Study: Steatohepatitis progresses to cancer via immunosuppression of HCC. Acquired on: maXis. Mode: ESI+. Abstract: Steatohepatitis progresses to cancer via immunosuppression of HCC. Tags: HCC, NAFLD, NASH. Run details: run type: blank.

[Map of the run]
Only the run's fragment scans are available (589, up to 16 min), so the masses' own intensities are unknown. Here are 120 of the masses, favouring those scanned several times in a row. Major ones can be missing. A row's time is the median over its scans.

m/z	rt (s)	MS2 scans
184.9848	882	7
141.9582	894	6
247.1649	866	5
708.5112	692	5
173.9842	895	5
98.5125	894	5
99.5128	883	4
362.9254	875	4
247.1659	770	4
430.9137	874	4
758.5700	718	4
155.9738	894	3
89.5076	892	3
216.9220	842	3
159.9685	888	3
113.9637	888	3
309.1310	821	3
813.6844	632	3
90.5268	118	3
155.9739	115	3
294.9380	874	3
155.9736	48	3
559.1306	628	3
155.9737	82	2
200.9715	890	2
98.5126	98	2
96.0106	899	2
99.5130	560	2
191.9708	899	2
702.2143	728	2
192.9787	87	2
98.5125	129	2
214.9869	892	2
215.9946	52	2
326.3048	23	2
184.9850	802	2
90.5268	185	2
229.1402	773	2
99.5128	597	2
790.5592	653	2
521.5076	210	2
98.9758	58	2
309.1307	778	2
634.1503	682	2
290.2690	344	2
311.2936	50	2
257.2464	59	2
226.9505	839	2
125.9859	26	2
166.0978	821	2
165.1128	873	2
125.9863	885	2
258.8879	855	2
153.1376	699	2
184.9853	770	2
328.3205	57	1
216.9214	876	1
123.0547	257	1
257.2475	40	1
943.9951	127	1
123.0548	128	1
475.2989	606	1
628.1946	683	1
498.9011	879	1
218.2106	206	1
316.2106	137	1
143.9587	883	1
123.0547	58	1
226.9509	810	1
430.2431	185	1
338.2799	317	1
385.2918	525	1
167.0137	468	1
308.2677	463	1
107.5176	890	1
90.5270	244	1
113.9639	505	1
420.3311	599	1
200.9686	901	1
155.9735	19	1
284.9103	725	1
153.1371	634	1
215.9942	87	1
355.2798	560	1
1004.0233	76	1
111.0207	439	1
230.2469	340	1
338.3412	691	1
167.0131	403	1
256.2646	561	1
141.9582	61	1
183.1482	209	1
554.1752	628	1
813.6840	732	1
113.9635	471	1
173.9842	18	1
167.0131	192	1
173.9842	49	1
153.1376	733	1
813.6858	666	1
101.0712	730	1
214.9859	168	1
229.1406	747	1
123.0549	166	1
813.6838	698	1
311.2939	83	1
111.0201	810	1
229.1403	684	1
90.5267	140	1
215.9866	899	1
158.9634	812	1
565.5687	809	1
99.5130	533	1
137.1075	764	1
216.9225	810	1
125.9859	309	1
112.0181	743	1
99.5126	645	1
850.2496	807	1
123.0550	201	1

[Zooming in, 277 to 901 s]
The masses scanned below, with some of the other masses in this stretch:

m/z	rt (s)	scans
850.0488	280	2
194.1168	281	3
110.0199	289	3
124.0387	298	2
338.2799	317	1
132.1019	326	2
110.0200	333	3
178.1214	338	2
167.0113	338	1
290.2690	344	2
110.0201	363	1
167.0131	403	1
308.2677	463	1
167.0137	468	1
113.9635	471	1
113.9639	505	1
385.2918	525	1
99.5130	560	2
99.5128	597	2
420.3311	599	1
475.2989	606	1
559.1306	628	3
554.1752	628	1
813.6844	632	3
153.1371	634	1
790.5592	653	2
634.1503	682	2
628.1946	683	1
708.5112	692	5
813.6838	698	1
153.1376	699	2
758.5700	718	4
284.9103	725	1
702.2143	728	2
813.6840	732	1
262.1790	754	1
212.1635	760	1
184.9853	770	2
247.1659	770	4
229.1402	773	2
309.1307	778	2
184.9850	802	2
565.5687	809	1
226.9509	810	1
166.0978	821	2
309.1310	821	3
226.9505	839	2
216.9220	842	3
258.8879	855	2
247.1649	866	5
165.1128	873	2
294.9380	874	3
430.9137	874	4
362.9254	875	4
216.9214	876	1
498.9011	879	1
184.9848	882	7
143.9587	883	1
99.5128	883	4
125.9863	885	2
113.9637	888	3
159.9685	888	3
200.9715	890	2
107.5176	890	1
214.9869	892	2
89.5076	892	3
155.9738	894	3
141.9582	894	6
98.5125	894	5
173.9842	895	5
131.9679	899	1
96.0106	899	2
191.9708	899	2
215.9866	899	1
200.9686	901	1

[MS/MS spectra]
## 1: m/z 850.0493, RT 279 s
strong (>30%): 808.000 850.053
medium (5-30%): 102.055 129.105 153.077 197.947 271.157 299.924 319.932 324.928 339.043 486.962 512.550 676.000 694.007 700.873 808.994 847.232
Neutral losses: C3H6 to 808.000. No confident formula. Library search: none.

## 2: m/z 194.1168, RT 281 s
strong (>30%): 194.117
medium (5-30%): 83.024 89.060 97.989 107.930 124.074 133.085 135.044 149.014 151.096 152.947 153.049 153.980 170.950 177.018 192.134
Neutral losses: C3H9N to 135.044. Tentative composition C11H16NO2+. This scan alone may not settle the call.

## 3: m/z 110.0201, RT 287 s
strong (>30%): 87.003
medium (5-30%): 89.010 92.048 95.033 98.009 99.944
Likely inorganic or metal-containing ion. This scan alone may not settle the call.

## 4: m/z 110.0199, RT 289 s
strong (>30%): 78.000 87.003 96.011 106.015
Likely inorganic or metal-containing ion. This scan alone may not settle the call.

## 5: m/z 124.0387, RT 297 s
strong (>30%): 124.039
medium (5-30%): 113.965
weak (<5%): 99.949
Tentative composition C6H6NO2+.

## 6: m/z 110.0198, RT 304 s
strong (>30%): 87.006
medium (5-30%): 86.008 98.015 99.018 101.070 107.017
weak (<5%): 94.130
Likely inorganic or metal-containing ion. This scan alone may not settle the call.

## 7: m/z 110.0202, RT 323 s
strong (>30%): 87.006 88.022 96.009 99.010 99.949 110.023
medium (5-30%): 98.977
Likely inorganic or metal-containing ion. This scan alone may not settle the call.

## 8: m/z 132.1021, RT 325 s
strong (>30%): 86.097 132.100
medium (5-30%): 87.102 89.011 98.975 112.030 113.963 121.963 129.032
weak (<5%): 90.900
Neutral losses: CH2O2 to 86.097. No confident formula. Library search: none.

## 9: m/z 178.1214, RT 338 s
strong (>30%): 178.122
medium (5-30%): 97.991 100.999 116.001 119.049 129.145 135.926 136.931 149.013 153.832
Neutral losses: C3H9N to 119.049. Tentative composition C11H16NO+. This scan alone may not settle the call.

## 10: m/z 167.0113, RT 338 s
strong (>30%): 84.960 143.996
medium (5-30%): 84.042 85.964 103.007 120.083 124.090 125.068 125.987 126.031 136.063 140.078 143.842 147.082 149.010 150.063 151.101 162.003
Likely inorganic or metal-containing ion. This scan alone may not settle the call.

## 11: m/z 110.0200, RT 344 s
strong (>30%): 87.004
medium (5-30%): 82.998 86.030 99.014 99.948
Likely inorganic or metal-containing ion. This scan alone may not settle the call.

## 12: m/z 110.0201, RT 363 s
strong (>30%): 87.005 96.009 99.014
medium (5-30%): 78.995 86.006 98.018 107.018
Likely inorganic or metal-containing ion. This scan alone may not settle the call.

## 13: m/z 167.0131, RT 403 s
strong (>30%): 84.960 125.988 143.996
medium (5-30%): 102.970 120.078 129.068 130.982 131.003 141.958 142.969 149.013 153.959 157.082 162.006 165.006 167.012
Probably not a sample metabolite as such: manganese adduct ion, MnC6H10NO+.

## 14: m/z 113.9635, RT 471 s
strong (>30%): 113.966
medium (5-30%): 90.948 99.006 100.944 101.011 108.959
Probably not a sample metabolite as such: iron adduct ion, FeC2H4NO+. This scan alone may not settle the call.

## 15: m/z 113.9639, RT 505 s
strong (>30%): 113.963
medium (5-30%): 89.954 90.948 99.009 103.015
Probably not a sample metabolite as such: iron adduct ion, FeC2H4NO+. This scan alone may not settle the call.

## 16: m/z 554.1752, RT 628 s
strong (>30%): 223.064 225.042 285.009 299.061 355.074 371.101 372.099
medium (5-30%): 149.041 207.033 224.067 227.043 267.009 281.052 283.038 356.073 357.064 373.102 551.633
No confident formula. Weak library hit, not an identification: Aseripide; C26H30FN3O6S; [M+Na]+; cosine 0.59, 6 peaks.

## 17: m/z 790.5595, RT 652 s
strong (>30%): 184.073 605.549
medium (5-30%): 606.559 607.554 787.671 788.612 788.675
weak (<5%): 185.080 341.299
Assigned ions: 606.559 C35H77NO4P+, 605.549 C39H73O4+, 185.080 C9H13O4+. Level 3: PS 36:1 | C42H80NO10P | [M+H]+.

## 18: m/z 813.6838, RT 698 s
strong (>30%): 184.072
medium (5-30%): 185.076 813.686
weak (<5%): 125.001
Fragments: 184.072 C5H15NO4P+, 125.001 C2H6O4P+. Fragments are those of a sphingomyelin. Mass fits SM 42:2;O2, C47H93N2O6P, as [M+H]+. Sum composition; the individual chains are not resolved.

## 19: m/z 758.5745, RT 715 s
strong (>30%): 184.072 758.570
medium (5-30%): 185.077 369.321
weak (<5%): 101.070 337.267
Lipid PC 34:2 (C42H80NO8P, [M+H]+); chains and positions are not fixed.

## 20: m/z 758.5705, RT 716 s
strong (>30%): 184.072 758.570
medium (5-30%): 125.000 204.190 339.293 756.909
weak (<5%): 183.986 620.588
Peaks explained: 184.072 C5H15NO4P+, 125.000 C2H6O4P+. phosphatidylcholine; PC 34:2; C42H80NO8P; [M+H]+.

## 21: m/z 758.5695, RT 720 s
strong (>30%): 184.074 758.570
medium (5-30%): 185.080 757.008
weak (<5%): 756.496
PC 34:2, C42H80NO8P, [M+H]+; phosphatidylcholine by its class-specific fragments.

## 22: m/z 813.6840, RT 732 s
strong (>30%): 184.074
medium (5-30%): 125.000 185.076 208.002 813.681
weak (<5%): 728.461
[M+H]+ of SM 42:2;O2, C47H93N2O6P (rule-based lipid annotation).

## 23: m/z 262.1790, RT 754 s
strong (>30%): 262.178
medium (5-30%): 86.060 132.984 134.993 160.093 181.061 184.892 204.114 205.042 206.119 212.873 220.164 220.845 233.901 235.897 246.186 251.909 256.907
Tentative composition C16H24NO2+. This scan alone may not settle the call.

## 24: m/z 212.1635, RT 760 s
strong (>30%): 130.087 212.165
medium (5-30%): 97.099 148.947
Tentative composition C12H22NO2+.

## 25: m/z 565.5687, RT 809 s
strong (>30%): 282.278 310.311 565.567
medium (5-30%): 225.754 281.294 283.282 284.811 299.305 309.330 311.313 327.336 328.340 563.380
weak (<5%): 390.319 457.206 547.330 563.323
[M+H]+ of C36H72N2O2; a weak lead is N-[2-(hexadecanoylamino)ethyl]octadecanamide, CCCCCCCCCCCCCCCCCC(=O)NCCNC(=O)CCCCCCCCCCCCCCC or something close to it. This scan alone may not settle the call.

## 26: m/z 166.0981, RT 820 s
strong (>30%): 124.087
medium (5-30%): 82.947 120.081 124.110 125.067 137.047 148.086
Peaks explained: 148.086 C8H10N3+, 124.087 C6H10N3+. C8H12N3O+; most likely C8H11N3O as [M+H]+. No structure assigned.

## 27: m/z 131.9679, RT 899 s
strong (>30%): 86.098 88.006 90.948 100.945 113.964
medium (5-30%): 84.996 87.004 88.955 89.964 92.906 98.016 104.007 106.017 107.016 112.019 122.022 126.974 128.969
No confident formula. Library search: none.

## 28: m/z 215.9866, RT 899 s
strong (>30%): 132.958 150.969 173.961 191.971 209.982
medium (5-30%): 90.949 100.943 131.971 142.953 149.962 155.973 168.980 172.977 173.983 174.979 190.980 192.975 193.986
Likely inorganic or metal-containing ion.

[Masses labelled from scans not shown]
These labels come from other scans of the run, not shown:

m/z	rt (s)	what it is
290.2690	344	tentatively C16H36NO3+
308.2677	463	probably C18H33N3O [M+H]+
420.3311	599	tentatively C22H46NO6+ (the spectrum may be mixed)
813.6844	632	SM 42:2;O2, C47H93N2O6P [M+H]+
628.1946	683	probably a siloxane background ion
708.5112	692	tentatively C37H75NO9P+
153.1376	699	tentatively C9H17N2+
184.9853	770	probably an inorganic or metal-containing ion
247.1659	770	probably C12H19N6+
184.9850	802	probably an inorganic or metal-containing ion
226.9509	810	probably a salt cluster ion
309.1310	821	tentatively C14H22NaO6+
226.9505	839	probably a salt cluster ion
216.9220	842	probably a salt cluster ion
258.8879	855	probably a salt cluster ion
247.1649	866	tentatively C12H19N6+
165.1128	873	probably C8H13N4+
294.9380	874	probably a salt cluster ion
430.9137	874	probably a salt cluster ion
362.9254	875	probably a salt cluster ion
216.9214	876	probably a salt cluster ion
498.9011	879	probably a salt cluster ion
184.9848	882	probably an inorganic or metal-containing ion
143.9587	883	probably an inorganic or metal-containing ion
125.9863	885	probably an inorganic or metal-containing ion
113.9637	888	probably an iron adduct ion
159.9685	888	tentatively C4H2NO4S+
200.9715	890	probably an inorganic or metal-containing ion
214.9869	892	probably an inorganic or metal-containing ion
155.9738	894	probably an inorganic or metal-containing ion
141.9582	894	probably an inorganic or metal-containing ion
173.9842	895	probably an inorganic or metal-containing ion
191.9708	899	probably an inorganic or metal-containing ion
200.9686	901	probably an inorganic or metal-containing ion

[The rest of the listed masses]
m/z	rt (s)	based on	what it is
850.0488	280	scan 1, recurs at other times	unassigned (perhaps background, or a peak's tail)
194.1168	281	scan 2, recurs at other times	tentatively C11H16NO2+ (perhaps background, or a peak's tail)
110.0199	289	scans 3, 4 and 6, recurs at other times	probably an inorganic or metal-containing ion (perhaps background, or a peak's tail)
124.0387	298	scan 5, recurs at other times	tentatively C6H6NO2+ (perhaps background, or a peak's tail)
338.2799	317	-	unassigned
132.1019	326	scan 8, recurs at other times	unassigned (perhaps background, or a peak's tail)
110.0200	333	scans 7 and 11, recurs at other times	probably an inorganic or metal-containing ion (perhaps background, or a peak's tail)
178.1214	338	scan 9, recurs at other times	tentatively C11H16NO+ (perhaps background, or a peak's tail)
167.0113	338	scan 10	probably an inorganic or metal-containing ion
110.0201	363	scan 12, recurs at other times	probably an inorganic or metal-containing ion (perhaps background, or a peak's tail)
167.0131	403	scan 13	probably a manganese adduct ion
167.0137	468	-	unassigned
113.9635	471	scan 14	probably an iron adduct ion
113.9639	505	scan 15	probably an iron adduct ion
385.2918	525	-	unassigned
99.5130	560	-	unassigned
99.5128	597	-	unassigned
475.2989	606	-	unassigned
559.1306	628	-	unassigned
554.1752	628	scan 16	unassigned
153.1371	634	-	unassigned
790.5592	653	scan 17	PS 36:1, C42H80NO10P [M+H]+
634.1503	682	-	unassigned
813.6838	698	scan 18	SM 42:2;O2, C47H93N2O6P [M+H]+
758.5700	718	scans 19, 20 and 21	PC 34:2, C42H80NO8P [M+H]+
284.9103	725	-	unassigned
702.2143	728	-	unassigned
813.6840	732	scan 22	SM 42:2;O2, C47H93N2O6P [M+H]+
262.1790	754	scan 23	tentatively C16H24NO2+
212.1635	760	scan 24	tentatively C12H22NO2+
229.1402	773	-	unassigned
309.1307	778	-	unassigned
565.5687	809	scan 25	tentatively N-[2-(hexadecanoylamino)ethyl]octadecanamide or an isomer, C36H72N2O2 [M+H]+, usually a lab contaminant
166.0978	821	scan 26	probably C8H11N3O [M+H]+
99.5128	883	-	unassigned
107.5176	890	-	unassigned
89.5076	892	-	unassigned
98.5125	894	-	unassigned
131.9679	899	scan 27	unassigned
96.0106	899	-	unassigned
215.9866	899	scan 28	probably an inorganic or metal-containing ion